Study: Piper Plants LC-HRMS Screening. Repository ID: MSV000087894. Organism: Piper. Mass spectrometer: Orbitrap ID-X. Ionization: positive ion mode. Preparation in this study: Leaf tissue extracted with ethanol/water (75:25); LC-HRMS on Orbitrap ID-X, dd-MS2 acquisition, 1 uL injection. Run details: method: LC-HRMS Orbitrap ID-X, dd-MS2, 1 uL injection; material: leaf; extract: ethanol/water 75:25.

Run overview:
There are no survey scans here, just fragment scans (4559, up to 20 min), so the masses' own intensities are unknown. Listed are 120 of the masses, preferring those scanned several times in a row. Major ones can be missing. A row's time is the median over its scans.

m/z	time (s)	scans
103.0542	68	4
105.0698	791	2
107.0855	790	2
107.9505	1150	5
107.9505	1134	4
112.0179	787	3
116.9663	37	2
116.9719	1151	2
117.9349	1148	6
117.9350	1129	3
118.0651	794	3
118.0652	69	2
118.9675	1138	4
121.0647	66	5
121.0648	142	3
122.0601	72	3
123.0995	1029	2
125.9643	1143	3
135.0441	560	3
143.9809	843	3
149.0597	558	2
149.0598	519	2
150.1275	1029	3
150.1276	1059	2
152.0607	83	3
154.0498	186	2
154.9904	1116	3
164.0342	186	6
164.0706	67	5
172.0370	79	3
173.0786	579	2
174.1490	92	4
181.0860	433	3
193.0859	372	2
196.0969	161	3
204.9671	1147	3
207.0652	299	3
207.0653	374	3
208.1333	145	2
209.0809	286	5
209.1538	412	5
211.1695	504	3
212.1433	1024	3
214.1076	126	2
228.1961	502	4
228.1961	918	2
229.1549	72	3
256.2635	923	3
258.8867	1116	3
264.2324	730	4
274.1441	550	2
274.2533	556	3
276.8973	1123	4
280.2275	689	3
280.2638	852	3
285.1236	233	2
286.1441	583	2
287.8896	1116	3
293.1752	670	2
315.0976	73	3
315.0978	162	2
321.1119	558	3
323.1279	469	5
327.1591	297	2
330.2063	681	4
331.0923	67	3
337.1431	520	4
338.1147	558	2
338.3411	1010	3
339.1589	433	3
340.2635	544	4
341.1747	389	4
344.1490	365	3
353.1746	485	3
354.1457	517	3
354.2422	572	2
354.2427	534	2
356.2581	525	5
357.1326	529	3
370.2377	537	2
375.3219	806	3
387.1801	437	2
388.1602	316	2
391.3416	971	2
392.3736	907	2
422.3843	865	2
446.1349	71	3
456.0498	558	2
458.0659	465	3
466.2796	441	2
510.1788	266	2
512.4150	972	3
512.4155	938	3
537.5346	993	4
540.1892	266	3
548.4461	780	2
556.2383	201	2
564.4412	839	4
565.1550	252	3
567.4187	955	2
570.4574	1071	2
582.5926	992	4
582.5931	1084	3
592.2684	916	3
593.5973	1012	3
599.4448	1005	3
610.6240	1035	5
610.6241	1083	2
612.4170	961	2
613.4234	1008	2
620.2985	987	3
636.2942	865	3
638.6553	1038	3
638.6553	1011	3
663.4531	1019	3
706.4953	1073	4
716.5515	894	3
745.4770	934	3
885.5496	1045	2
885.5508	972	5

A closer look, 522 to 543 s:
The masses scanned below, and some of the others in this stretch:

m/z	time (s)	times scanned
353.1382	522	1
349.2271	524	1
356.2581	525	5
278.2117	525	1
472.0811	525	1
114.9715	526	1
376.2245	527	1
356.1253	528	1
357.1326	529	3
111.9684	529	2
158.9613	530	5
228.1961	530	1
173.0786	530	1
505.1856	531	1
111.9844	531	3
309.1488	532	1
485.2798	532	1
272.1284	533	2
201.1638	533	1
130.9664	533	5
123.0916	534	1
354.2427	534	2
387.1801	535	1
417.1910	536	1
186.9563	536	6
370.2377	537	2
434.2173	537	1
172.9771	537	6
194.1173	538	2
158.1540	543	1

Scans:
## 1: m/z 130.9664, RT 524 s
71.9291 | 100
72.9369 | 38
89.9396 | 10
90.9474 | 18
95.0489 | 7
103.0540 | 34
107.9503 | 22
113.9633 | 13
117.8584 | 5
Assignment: Likely inorganic or metal-containing ion. (p = 0.80)

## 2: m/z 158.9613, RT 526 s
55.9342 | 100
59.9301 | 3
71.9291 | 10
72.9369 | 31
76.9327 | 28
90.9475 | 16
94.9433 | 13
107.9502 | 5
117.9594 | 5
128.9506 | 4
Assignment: Likely salt cluster ion. (p = 0.80)

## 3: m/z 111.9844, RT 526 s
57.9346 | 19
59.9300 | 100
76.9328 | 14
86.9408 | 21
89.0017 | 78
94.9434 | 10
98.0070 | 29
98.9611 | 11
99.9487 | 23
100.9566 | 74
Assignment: Likely inorganic or metal-containing ion. (p = 0.80)

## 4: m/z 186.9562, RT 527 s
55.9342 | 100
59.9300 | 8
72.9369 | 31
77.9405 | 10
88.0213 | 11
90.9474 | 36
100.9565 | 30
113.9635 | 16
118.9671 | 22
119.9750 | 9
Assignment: Likely inorganic or metal-containing ion. (p = 0.80)

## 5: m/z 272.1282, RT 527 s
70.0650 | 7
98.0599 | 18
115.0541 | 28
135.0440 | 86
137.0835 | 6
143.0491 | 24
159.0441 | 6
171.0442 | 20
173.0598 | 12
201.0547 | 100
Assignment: Piperyline, C16H17NO3, [M+H]+, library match (level 2). SMILES O=C(C=CC=Cc1ccc2c(c1)OCO2)N1CCCC1.
Annotated peaks:
  98.0599: C5H8NO+ (*C(=O)N1CCCC1)
  115.0541: C9H7+
  135.0440: C8H7O2+
  143.0491: C10H7O+
  159.0441: C10H7O2+
  171.0442: C11H7O2+
  173.0598: C11H9O2+ (*C=CC=Cc1ccc2c(c1)OCO2)
  201.0547: C12H9O3+ (*C(=O)C=CC=Cc1ccc2c(c1)OCO2)

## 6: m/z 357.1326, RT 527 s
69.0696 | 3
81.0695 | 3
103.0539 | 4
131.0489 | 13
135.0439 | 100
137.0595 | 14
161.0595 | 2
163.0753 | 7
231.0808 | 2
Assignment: [M+H]+ of C20H20O6; a weak lead is Haplomyrfolin, COc1cc(CC2COC(=O)C2Cc2ccc3c(c2)OCO3)ccc1O or something close to it. (p = 0.52).
Structure candidates for C20H20O6 [M+H]+, most likely first:
  Haplomyrfolin, COc1cc(CC2COC(=O)C2Cc2ccc3c(c2)OCO3)ccc1O, p=0.25
  Pluviatolide, COc1cc(CC2C(=O)OCC2Cc2ccc3c(c2)OCO3)ccc1O, p=0.04
  something else, p=0.71
Annotated peaks:
  131.0489: C9H7O+
  135.0439: C8H7O2+
  137.0595: C8H9O2+
  163.0753: C10H11O2+

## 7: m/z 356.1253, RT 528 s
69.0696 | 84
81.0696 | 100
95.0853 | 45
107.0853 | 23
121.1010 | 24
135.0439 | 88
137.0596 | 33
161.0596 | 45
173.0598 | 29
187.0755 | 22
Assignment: Formula candidates: C16H23NO6P+ 0.67. Under C16H23NO6P+: fragments: 187.0755 C12H11O2+, 173.0598 C11H9O2+, 161.0596 C10H9O2+, 137.0596 C8H9O2+, 135.0439 C8H7O2+, 121.1010 C9H13+, 107.0853 C8H11+, 95.0853 C7H11+, 81.0696 C6H9+, 69.0696 C5H9+. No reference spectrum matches.

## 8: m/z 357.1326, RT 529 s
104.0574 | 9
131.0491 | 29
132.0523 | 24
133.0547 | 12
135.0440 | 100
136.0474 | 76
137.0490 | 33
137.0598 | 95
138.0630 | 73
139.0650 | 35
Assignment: C20H21O6+; most likely C20H20O6 as [M+H]+. No structure assigned. Much of the strong signal is not assigned to this ion.

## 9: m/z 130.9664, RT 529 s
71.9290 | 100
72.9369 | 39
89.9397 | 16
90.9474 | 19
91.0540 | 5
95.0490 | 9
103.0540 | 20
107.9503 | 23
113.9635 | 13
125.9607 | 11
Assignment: Likely inorganic or metal-containing ion. (p = 0.80)

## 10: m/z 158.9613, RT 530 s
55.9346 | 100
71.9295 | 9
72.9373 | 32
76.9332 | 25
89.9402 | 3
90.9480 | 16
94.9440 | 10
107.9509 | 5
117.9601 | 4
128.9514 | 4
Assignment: Likely salt cluster ion. (p = 0.80)

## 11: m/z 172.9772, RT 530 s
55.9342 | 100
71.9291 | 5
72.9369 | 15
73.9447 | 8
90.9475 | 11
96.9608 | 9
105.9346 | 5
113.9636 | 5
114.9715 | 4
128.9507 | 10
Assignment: Likely inorganic or metal-containing ion. (p = 0.80)

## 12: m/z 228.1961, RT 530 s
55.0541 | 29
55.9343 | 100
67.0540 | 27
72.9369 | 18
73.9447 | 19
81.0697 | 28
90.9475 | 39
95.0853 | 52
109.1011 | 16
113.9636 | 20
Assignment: Ion formula probably C13H26NO2+. Much of the strong signal is not assigned to this ion.

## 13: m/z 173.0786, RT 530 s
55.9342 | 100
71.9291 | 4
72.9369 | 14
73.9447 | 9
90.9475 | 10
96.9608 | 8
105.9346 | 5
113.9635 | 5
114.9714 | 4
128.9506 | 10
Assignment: Likely inorganic or metal-containing ion. (p = 0.80)

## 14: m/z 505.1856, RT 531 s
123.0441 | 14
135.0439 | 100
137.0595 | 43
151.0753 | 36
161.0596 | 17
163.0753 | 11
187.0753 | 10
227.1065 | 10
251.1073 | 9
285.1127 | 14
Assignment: Fragments with one fitting formula: 151.0753 C9H11O2+, 123.0441 C7H7O2+. No confident formula. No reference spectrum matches.

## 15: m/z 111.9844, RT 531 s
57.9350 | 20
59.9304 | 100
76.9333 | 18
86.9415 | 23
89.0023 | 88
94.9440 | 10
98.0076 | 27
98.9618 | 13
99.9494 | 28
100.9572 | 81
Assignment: Likely inorganic or metal-containing ion. (p = 0.80)

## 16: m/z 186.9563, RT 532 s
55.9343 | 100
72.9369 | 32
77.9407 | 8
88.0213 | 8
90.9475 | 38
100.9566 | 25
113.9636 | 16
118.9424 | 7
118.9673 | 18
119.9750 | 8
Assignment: Likely inorganic or metal-containing ion. (p = 0.80)

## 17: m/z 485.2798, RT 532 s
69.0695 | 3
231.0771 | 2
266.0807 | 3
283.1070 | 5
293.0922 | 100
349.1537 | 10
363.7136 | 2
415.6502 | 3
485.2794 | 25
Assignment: Ion formula probably C31H37N2O3+. (p = 0.71).
Annotated peaks:
  283.1070: C16H15N2O3+
  293.0922: C17H13N2O3+
  349.1537: C21H21N2O3+
  485.2794: precursor

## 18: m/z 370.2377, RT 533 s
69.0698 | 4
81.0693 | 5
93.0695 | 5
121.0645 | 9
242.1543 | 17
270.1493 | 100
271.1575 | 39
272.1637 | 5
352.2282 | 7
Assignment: Ion formula probably C23H32NO3+. (p = 0.87).
Annotated peaks:
  69.0698: C5H9+
  81.0693: C6H9+
  93.0695: C7H9+
  121.0645: C8H9O+
  242.1543: C16H20NO+
  270.1493: C17H20NO2+

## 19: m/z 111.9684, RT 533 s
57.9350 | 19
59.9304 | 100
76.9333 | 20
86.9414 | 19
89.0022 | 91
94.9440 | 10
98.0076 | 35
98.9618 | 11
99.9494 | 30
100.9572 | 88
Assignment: Likely inorganic or metal-containing ion. (p = 0.80)

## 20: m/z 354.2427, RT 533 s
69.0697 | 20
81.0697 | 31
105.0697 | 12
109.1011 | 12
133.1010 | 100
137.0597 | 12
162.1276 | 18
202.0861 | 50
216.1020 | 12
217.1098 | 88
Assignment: Ion formula C23H32NO2+; adduct and structure open. (p = 0.98).
Annotated peaks:
  69.0697: C5H9+
  81.0697: C6H9+
  105.0697: C8H9+
  109.1011: C8H13+
  133.1010: C10H13+
  137.0597: C8H9O2+
  162.1276: C11H16N+
  202.0861: C12H12NO2+
  216.1020: C13H14NO2+
  217.1098: C13H15NO2+•

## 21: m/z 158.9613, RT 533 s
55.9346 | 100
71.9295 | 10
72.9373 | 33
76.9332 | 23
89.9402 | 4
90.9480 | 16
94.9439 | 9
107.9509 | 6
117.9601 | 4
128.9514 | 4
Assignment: Likely salt cluster ion. (p = 0.80)

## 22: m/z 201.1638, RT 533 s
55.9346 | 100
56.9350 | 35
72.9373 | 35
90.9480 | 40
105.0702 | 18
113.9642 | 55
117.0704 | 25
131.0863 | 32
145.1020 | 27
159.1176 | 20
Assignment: Ion formula probably C15H21+. Much of the strong signal is not assigned to this ion.

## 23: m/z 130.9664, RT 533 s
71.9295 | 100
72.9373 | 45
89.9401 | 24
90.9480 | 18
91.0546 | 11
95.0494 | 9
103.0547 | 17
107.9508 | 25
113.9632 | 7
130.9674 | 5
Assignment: Likely inorganic or metal-containing ion. (p = 0.80)

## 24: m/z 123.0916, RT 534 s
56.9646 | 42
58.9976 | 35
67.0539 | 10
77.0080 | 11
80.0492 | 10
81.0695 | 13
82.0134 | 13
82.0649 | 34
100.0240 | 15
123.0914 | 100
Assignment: Fragments with one fitting formula: 82.0649 C5H8N+, 81.0695 C6H9+, 80.0492 C5H6N+, 67.0539 C5H7+. No confident formula. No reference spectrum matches.

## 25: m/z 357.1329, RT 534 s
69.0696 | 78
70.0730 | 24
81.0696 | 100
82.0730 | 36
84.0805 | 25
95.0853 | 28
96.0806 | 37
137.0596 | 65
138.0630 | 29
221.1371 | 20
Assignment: Fragments with one fitting formula: 137.0596 C8H9O2+, 96.0806 C6H10N+, 95.0853 C7H11+, 84.0805 C5H10N+, 81.0696 C6H9+, 69.0696 C5H9+. Possible markers: 84.0805 (lysine or pipecolate immonium). Formula candidates: C12H25N2O8S+ 0.09. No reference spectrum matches.

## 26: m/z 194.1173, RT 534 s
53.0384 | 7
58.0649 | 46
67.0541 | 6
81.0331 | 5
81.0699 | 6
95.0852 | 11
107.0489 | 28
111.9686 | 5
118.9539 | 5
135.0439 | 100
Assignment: [M]+ of C11H16NO2; a weak lead is (4-carboxyphenyl)methyl-trimethylazanium, C[N+](C)(C)Cc1ccc(C(=O)O)cc1 or something close to it. (p = 0.52).
Structure candidates for C11H16NO2 [M]+, most likely first:
  (4-carboxyphenyl)methyl-trimethylazanium, C[N+](C)(C)Cc1ccc(C(=O)O)cc1, p=0.47
  (3-carboxyphenyl)methyl-trimethylazanium, C[N+](C)(C)Cc1cccc(C(=O)O)c1, p=0.06
  something else, p=0.47
Annotated peaks:
  53.0384: C4H5+
  58.0649: C3H8N+
  67.0541: C5H7+
  81.0331: C5H5O+
  81.0699: C6H9+
  95.0852: C7H11+
  107.0489: C7H7O+
  135.0439: C8H7O2+

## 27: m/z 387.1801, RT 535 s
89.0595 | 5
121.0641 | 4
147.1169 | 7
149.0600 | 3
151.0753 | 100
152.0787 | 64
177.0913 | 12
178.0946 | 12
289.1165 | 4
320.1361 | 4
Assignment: C22H27O6+; most likely C22H26O6 as [M+H]+. No structure assigned. (p = 0.95).
Structure candidates for C22H26O6 [M+H]+, most likely first:
  Arctigenin methyl ether, COc1ccc(CC2COC(=O)C2Cc2ccc(OC)c(OC)c2)cc1OC, p=0.48
  something else, p=0.52
Annotated peaks:
  121.0641: C8H9O+
  147.1169: C11H15+
  151.0753: C9H11O2+
  177.0913: C11H13O2+

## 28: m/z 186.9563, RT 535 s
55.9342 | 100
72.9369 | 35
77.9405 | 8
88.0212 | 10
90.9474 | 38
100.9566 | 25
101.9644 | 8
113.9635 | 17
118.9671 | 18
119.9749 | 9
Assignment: Likely inorganic or metal-containing ion. (p = 0.80)

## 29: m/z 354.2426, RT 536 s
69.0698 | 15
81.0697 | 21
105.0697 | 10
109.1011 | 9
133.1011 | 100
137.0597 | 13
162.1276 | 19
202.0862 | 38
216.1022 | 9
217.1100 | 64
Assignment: Ion formula C23H32NO2+; adduct and structure open. (p = 0.98).
Annotated peaks:
  69.0698: C5H9+
  81.0697: C6H9+
  105.0697: C8H9+
  109.1011: C8H13+
  133.1011: C10H13+
  137.0597: C8H9O2+
  162.1276: C11H16N+
  202.0862: C12H12NO2+
  216.1022: C13H14NO2+
  217.1100: C13H15NO2+•

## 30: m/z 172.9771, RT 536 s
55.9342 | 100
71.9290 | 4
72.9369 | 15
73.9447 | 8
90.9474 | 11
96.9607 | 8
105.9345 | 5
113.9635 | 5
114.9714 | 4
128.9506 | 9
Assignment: Likely inorganic or metal-containing ion. (p = 0.80)

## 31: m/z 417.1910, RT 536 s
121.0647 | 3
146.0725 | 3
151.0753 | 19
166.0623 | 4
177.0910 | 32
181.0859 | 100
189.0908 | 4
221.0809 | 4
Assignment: Tentatively COc1ccc(CC2COC(=O)C2Cc2cc(OC)c(OC)c(OC)c2)cc1OC (C23H28O7, [M+H]+). (p = 0.54).
Structure candidates for C23H28O7 [M+H]+, most likely first:
  COc1ccc(CC2COC(=O)C2Cc2cc(OC)c(OC)c(OC)c2)cc1OC, p=0.54
  something else, p=0.46
Annotated peaks:
  151.0753: C9H11O2+
  177.0910: C11H13O2+
  181.0859: C10H13O3+

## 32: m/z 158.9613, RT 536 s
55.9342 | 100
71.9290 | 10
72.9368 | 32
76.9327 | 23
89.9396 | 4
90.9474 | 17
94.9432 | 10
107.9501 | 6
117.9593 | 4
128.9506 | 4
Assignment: Likely salt cluster ion. (p = 0.80)

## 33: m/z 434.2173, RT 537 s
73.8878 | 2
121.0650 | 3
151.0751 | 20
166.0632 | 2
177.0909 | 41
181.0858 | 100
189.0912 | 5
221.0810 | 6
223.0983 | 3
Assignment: Appears at about the same time as scan 31, and the two masses fit one molecule, C23H28O7, as [M+H]+ there and [M+NH4]+ here. Tentatively COc1ccc(CC2COC(=O)C2Cc2cc(OC)c(OC)c(OC)c2)cc1OC (C23H28O7, [M+NH4]+). (p = 0.61). Class: Furanoid lignans.
Structure candidates for C23H28O7 [M+NH4]+, most likely first:
  COc1ccc(CC2COC(=O)C2Cc2cc(OC)c(OC)c(OC)c2)cc1OC, p=0.61
  something else, p=0.39
Annotated peaks:
  151.0751: C9H11O2+
  177.0909: C11H13O2+
  181.0858: C10H13O3+
  189.0912: C12H13O2+
  221.0810: C12H13O4+

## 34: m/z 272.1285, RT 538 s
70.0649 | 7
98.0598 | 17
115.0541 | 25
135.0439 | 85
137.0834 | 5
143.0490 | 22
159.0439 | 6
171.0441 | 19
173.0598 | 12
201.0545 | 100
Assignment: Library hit: Piperyline; C16H17NO3; [M+H]+; O=C(C=CC=Cc1ccc2c(c1)OCO2)N1CCCC1.
Annotated peaks:
  98.0598: C5H8NO+ (*C(=O)N1CCCC1)
  115.0541: C9H7+
  135.0439: C8H7O2+
  143.0490: C10H7O+
  159.0439: C10H7O2+
  171.0441: C11H7O2+
  173.0598: C11H9O2+ (*C=CC=Cc1ccc2c(c1)OCO2)
  201.0545: C12H9O3+ (*C(=O)C=CC=Cc1ccc2c(c1)OCO2)

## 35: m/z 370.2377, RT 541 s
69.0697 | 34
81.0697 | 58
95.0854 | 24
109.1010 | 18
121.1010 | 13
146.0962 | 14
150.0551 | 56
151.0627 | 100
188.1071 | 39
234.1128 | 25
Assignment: C23H32NO3+; most likely C23H31NO3 as [M+H]+. No structure assigned. (p = 0.82).
Annotated peaks:
  69.0697: C5H9+
  81.0697: C6H9+
  95.0854: C7H11+
  109.1010: C8H13+
  121.1010: C9H13+
  146.0962: C10H12N+
  150.0551: C8H8NO2+
  151.0627: C8H9NO2+•
  188.1071: C12H14NO+
  234.1128: C13H16NO3+

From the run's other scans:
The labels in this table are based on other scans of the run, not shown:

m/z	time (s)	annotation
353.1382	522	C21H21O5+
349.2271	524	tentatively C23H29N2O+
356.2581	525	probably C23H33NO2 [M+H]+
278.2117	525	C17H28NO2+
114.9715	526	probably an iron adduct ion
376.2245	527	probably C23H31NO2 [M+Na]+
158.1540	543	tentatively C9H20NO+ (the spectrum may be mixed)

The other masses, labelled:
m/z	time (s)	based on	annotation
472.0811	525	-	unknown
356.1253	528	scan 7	unknown
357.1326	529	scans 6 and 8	tentatively Haplomyrfolin or an isomer, C20H20O6 [M+H]+
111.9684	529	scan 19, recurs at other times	probably an inorganic or metal-containing ion (perhaps background, or a peak's tail)
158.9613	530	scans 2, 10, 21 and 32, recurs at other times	probably a salt cluster ion (perhaps background, or a peak's tail)
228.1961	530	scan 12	tentatively C13H26NO2+ (the spectrum may be mixed)
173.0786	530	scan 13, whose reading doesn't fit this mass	unknown
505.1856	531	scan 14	unknown
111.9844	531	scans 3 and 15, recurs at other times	probably an inorganic or metal-containing ion (perhaps background, or a peak's tail)
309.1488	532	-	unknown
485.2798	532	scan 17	tentatively C31H37N2O3+
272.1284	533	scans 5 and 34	putatively Piperyline, C16H17NO3 [M+H]+
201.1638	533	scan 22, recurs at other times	tentatively C15H21+ (the spectrum may be mixed) (perhaps background, or a peak's tail)
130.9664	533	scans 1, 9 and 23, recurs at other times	probably an inorganic or metal-containing ion (perhaps background, or a peak's tail)
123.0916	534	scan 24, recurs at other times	unknown (perhaps background, or a peak's tail)
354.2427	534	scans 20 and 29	C23H32NO2+
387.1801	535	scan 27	probably C22H26O6 [M+H]+
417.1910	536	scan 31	tentatively COc1ccc(CC2COC(=O)C2Cc2cc(OC)c(OC)c(OC)c2)cc1OC, C23H28O7 [M+H]+
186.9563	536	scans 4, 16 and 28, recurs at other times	probably an inorganic or metal-containing ion (perhaps background, or a peak's tail)
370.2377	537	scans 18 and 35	probably C23H31NO3 [M+H]+
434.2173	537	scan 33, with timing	probably [M+NH4]+ of the molecule that gives 417.1910 (C23H28O7)
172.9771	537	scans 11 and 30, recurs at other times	probably an inorganic or metal-containing ion (perhaps background, or a peak's tail)
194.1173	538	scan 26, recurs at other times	tentatively (4-carboxyphenyl)methyl-trimethylazanium or an isomer, C11H16NO2 [M]+, usually a lab contaminant (perhaps background, or a peak's tail)

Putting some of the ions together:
- At 536 s, 2 masses probably come from one molecule, tentatively COc1ccc(CC2COC(=O)C2Cc2cc(OC)c(OC)c(OC)c2)cc1OC (C23H28O7): 417.1910 [M+H]+ and 434.2173 [M+NH4]+.